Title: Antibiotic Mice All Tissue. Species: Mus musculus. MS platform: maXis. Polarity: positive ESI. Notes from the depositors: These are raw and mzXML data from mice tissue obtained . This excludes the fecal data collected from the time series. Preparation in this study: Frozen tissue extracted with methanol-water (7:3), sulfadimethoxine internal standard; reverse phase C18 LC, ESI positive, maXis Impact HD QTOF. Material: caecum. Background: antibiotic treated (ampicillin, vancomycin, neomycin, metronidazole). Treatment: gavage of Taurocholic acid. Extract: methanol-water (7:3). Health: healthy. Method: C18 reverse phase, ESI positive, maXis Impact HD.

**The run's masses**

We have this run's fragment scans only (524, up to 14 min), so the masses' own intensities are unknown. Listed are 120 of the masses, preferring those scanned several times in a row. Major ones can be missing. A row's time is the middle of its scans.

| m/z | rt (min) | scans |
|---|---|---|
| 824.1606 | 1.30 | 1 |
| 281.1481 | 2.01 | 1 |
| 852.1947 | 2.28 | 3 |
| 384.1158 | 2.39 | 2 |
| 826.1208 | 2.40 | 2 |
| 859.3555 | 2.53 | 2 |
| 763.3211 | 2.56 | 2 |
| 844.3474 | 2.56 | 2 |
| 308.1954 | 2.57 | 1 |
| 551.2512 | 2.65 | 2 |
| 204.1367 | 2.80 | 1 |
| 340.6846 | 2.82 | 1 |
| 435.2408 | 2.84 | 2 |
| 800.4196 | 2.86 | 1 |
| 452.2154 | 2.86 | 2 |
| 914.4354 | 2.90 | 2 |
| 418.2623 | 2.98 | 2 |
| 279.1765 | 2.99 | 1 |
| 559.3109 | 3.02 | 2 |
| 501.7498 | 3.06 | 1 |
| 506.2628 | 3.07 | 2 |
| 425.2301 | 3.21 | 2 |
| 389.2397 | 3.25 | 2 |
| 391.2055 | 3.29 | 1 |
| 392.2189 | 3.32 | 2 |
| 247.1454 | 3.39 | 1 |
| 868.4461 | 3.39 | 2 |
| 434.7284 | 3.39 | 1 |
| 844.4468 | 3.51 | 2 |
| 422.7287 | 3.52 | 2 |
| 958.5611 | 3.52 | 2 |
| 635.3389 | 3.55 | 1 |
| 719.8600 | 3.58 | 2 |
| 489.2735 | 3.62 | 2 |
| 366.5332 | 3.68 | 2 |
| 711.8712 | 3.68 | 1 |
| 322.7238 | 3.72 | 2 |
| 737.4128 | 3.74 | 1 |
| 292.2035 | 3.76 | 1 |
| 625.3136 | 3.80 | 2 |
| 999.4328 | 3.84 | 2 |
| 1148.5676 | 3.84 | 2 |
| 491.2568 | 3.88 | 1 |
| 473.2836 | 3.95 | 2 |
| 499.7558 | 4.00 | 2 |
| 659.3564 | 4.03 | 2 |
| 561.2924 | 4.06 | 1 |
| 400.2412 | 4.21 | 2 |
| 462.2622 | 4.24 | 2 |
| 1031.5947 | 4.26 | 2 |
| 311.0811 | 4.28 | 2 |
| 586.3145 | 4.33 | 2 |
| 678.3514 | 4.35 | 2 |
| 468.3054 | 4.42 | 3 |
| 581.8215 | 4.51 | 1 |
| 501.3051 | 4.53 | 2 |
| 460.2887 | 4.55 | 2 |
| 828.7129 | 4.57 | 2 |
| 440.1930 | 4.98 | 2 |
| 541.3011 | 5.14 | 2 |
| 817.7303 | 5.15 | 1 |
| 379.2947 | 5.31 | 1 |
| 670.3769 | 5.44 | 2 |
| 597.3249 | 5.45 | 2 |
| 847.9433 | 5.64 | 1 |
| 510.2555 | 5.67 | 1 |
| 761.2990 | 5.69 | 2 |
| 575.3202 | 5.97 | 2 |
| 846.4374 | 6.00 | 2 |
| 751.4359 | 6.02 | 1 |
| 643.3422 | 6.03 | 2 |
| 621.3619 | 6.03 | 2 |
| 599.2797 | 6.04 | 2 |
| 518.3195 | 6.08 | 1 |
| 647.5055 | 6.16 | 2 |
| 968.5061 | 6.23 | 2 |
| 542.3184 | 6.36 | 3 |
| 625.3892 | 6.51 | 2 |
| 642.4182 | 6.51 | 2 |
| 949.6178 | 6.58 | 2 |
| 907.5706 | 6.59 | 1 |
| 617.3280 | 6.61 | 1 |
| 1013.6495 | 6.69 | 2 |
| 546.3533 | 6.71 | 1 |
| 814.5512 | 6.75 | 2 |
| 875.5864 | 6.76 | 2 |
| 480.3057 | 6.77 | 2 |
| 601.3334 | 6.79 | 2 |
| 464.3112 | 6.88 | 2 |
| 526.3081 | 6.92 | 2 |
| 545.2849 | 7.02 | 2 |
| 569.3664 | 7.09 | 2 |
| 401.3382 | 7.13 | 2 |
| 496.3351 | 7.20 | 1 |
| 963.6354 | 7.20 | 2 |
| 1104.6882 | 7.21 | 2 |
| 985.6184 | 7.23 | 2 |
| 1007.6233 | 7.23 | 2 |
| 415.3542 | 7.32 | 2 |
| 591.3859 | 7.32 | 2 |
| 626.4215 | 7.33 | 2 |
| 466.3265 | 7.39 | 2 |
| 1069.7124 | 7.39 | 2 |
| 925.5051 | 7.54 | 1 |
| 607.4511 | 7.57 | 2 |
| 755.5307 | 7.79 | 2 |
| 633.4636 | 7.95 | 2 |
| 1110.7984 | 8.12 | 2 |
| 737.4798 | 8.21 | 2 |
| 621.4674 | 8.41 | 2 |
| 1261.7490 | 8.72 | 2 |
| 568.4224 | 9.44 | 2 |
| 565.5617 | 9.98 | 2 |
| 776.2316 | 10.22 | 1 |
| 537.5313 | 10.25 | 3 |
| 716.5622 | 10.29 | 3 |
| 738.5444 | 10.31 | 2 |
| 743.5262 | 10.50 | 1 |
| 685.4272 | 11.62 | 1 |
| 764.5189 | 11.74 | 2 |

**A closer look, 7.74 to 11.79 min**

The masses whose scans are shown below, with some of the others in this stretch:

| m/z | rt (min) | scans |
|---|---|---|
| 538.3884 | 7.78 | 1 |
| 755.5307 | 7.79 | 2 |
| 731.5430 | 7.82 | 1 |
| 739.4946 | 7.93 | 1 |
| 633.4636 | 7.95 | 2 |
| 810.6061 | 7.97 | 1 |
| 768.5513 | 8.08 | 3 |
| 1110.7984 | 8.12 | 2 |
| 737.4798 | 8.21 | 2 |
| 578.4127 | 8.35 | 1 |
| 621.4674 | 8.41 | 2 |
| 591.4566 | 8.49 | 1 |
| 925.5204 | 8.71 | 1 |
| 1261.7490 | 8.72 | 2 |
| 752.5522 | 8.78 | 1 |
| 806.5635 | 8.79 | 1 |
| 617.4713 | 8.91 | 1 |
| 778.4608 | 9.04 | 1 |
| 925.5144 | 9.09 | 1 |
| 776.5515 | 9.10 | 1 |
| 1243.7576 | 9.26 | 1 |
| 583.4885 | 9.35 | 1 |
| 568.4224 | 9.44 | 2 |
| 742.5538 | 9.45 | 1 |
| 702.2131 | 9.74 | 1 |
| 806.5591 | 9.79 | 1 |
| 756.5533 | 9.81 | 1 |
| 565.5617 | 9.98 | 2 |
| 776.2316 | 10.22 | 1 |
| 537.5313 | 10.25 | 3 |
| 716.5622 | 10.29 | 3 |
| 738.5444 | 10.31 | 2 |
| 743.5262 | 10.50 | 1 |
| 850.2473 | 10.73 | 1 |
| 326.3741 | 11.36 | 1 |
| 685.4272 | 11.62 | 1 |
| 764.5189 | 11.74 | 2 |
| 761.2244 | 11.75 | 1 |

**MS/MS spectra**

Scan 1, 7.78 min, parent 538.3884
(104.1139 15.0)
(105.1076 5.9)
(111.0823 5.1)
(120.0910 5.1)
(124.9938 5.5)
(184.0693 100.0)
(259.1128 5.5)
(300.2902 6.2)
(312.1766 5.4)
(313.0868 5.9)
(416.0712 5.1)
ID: The ion is C27H57NO7P+. This scan alone may not settle the call.

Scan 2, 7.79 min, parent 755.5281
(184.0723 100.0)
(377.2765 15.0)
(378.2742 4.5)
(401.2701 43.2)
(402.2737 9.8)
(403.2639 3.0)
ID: Ion formula probably C41H76N2O8P+. Confidence 0.53.
Annotated peaks:
  184.0723: C5H15NO4P+
  378.2742: C19H41NO4P+

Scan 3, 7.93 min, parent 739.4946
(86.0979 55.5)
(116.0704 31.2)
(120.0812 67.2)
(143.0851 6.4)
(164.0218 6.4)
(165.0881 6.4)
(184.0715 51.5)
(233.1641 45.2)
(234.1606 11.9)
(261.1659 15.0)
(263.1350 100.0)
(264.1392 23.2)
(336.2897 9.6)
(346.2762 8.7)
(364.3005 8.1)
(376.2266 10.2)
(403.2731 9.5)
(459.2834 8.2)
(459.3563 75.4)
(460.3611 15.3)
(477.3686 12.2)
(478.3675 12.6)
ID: By mass alone: 143.0851 C11H11+, 120.0812 C8H10N+, 116.0704 C5H10NO2+.

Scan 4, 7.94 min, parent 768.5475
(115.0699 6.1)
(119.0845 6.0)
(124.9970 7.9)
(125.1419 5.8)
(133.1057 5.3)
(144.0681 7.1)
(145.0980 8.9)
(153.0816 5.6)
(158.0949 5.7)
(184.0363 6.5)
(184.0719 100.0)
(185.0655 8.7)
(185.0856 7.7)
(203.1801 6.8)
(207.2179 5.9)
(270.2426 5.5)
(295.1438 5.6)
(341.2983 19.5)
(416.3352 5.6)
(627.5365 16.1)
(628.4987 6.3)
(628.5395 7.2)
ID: Ion formula probably C43H79NO8P+.
Annotated peaks:
  119.0845: C9H11+
  158.0949: C11H12N+
  184.0363: C4H11NO5P+
  184.0719: C5H15NO4P+
  203.1801: C15H23+
  270.2426: C16H32NO2+
  295.1438: C16H24O3P+
  416.3352: C23H46NO5+
  627.5365: C41H71O4+

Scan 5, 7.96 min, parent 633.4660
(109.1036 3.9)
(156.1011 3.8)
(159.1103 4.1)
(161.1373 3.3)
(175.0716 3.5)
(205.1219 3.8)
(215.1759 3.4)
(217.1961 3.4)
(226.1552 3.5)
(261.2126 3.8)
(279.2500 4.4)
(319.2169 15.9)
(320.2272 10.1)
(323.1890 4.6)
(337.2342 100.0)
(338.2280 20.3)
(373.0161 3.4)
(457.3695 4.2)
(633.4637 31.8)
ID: Ion formula probably C36H66NaO7+. This scan alone may not settle the call. Confidence 0.69.

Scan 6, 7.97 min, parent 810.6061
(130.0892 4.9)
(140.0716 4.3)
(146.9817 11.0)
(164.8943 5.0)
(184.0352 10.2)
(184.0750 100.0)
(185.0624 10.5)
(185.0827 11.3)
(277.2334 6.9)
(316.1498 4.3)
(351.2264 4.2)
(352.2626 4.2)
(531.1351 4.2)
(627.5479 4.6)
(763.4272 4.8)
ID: Ion formula probably C46H85NO8P+. This scan alone may not settle the call. Confidence 0.52.
Annotated peaks:
  184.0352: C4H11NO5P+
  184.0750: C12H10NO+
  185.0827: C12H11NO+•
  316.1498: C11H27NO7P+
  351.2264: C17H36O5P+

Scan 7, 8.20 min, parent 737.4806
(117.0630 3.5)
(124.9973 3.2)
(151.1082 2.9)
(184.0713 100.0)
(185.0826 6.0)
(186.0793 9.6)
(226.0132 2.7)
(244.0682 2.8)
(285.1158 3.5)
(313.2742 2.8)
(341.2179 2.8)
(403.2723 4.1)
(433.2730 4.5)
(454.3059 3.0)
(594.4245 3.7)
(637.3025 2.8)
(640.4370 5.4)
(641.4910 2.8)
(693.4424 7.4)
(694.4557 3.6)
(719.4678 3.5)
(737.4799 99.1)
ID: Ion formula probably C38H71N2NaO8P+. This ion alone may not settle the call. Confidence 0.61.
Annotated peaks:
  693.4424: C37H67NaO8P+
  737.4799: C38H71N2NaO8P+ (precursor)

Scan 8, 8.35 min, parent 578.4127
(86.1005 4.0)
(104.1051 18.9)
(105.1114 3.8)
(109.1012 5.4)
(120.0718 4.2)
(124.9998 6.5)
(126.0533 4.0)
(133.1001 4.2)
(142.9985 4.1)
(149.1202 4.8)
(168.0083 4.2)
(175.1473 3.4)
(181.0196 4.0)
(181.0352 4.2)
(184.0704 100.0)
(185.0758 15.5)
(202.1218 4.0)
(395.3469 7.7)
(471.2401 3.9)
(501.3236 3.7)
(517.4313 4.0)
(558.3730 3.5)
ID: The ion is C30H61NO7P+. This scan alone may not settle the call.

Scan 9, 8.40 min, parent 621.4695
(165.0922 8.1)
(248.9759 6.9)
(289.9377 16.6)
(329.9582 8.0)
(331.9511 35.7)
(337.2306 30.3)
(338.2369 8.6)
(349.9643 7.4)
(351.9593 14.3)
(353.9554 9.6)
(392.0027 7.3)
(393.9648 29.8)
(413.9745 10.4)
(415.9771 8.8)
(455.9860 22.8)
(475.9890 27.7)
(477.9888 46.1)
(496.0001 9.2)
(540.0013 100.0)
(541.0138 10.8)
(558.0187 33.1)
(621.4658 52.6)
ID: Ion formula probably C35H66NaO7+. This scan alone may not settle the call. Much of the strong signal is not assigned to this ion.

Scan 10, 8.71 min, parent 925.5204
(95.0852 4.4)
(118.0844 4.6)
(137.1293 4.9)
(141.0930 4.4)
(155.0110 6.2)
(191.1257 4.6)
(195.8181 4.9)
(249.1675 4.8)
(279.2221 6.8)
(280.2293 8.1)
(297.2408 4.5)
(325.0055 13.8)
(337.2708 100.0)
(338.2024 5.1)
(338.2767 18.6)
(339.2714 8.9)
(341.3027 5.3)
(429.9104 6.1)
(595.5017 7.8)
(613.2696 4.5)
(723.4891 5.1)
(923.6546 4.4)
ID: [M+H]+ of C45H82O15P2; a weak lead is CCCCCC=CCC=CCCCCCCCC(=O)OCC(O)COP(=O)(O)OCC(O)COP(=O)(O)OCC(O)COC(=O)CCCCCCCC=CCC=CCCCCC or something close to it. Confidence 0.52. Likely class: Glycerophospholipids.
Chance of each structure for C45H82O15P2 [M+H]+:
  CCCCCC=CCC=CCCCCCCCC(=O)OCC(O)COP(=O)(O)OCC(O)COP(=O)(O)OCC(O)COC(=O)CCCCCCCC=CCC=CCCCCC 0.32
  not listed 0.68
Annotated peaks:
  95.0852: C7H11+
  155.0110: C3H8O5P+
  249.1675: C12H25O5+
  297.2408: C18H33O3+
  337.2708: C21H37O3+
  341.3027: C21H41O3+
  613.2696: C23H51O14P2+

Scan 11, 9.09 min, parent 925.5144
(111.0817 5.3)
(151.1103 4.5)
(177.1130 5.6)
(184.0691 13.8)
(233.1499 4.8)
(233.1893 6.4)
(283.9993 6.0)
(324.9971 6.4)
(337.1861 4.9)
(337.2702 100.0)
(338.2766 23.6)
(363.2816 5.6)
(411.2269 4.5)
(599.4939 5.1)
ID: Ion formula probably C45H83O15P2+. This scan alone may not settle the call. Much of the strong signal is not assigned to this ion.

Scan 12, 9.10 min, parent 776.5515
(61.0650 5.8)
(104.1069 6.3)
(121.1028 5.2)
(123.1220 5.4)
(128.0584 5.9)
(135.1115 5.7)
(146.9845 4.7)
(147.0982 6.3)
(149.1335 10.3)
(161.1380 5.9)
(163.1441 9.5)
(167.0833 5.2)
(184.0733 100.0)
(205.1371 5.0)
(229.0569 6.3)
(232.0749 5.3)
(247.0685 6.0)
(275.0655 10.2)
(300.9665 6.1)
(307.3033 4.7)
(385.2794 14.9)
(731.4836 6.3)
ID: By mass alone: 135.1115 C5H15N2O2+, 104.1069 C5H14NO+, 61.0650 C3H9O+.

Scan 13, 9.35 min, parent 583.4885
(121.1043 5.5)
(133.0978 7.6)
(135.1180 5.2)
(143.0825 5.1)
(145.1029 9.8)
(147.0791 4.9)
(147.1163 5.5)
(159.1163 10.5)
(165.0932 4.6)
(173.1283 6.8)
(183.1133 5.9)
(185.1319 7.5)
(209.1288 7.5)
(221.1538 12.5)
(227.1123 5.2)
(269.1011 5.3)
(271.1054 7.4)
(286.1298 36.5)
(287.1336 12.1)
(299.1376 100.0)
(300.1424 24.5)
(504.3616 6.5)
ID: By mass alone: 159.1163 C12H15+, 147.1163 C11H15+.

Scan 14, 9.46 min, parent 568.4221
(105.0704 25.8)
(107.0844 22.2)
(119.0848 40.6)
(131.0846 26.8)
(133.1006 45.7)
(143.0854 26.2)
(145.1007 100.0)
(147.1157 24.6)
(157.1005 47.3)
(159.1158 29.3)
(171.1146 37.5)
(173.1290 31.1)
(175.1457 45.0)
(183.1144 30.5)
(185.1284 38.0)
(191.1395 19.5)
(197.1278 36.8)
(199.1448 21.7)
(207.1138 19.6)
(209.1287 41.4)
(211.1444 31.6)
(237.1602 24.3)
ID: By mass alone: 157.1005 C12H13+, 145.1007 C11H13+, 143.0854 C11H11+, 133.1006 C10H13+, 119.0848 C9H11+, 105.0704 C8H9+.

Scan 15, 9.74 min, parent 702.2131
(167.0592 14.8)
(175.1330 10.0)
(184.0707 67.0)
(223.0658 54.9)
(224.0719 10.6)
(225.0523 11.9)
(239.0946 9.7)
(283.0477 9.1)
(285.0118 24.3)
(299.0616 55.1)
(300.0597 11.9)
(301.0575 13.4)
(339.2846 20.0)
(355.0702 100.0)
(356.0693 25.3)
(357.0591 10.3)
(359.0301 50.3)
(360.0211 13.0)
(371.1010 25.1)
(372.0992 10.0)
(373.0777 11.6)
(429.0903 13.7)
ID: Reads as siloxane background ion. Confidence 0.95.

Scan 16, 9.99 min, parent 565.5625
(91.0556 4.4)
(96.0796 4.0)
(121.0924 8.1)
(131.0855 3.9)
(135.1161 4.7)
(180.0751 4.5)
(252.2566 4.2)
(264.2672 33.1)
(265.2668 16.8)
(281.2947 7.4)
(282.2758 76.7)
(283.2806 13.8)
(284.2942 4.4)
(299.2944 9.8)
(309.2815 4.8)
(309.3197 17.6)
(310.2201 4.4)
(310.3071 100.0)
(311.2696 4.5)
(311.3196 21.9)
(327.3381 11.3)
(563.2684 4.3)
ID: Ion formula probably C36H73N2O2+. This scan alone may not settle the call. Much of the strong signal is not assigned to this ion.

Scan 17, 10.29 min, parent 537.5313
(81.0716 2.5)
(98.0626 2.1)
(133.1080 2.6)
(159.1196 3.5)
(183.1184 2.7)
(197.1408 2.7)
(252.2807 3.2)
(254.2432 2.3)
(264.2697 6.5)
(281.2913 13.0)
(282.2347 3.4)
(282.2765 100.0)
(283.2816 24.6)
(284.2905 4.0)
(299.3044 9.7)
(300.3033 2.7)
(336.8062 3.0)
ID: [M+H]+ of C34H68N2O2; a weak lead is N-[2-(hexadecanoylamino)ethyl]hexadecanamide, CCCCCCCCCCCCCCCC(=O)NCCNC(=O)CCCCCCCCCCCCCCC or something close to it. This scan alone may not settle the call. Confidence 0.60.
Annotated peaks:
  264.2697: C18H34N+
  282.2765: C18H36NO+
  299.3044: C18H39N2O+

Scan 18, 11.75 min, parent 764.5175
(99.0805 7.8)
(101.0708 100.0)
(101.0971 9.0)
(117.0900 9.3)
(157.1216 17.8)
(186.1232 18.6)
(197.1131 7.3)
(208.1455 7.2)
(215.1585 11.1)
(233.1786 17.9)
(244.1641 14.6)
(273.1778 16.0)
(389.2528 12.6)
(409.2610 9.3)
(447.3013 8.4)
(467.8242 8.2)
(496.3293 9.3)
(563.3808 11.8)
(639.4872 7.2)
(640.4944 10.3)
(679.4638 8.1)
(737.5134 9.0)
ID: By mass alone: 101.0971 C6H13O+, 101.0708 C4H9N2O+.

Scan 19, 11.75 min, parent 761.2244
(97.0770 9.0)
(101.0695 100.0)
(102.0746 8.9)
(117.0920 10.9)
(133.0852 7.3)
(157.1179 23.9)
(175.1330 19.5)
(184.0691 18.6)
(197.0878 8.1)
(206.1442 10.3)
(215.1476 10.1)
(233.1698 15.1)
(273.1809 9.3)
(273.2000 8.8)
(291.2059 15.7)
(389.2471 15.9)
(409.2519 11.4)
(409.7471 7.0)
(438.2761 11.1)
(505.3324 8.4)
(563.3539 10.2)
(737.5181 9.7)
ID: By mass alone: 101.0695 C4H9N2O+, 97.0770 C5H9N2+.

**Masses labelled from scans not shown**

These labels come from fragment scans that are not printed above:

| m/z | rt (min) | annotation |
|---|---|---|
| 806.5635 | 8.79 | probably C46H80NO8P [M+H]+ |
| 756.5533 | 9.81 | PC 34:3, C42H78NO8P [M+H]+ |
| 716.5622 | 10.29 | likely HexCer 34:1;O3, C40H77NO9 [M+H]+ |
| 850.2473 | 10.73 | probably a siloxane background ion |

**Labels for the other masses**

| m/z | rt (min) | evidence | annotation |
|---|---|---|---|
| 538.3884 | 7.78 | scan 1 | probably C27H57NO7P+ |
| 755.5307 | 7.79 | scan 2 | tentatively C41H76N2O8P+ |
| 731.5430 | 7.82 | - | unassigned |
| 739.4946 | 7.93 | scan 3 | unassigned |
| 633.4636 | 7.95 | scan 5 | tentatively C36H66NaO7+ |
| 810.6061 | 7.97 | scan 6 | tentatively C46H85NO8P+ |
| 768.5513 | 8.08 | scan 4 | tentatively C43H79NO8P+ |
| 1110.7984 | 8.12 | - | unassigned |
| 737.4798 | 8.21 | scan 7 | tentatively C38H71N2NaO8P+ |
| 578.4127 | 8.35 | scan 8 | probably C30H61NO7P+ |
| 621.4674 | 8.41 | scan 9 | tentatively C35H66NaO7+ (the spectrum may be mixed) |
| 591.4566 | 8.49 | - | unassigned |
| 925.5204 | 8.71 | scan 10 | tentatively CCCCCC=CCC=CCCCCCCCC(=O)OCC(O)COP(=O)(O)OCC(O)COP(=O)(O)OCC(O)COC(=O)CCCCCCCC=CCC=CCCCCC or an isomer, C45H82O15P2 [M+H]+ |
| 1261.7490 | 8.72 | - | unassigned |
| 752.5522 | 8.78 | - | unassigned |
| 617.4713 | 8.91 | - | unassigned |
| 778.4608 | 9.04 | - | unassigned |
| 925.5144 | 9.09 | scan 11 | tentatively C45H83O15P2+ (the spectrum may be mixed) |
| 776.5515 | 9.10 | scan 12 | unassigned |
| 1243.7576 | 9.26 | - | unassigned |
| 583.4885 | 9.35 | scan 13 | unassigned |
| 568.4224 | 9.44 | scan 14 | unassigned |
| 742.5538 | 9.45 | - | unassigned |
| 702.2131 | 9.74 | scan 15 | probably a siloxane background ion |
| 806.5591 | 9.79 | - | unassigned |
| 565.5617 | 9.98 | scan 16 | tentatively C36H73N2O2+ (the spectrum may be mixed) |
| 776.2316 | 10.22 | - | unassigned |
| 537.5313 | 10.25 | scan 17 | tentatively N-[2-(hexadecanoylamino)ethyl]hexadecanamide or an isomer, C34H68N2O2 [M+H]+, usually a lab contaminant |
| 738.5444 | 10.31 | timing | probably [M+Na]+ of the molecule that gives 716.5622 (likely HexCer 34:1;O3) |
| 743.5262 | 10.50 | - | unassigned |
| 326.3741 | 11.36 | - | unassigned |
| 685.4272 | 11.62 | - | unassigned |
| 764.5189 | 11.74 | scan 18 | unassigned |
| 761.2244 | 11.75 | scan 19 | unassigned |

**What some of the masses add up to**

- At 10.29 min, 2 masses probably come from one molecule, likely HexCer 34:1;O3 (C40H77NO9): 716.5622 [M+H]+ and 738.5444 [M+Na]+.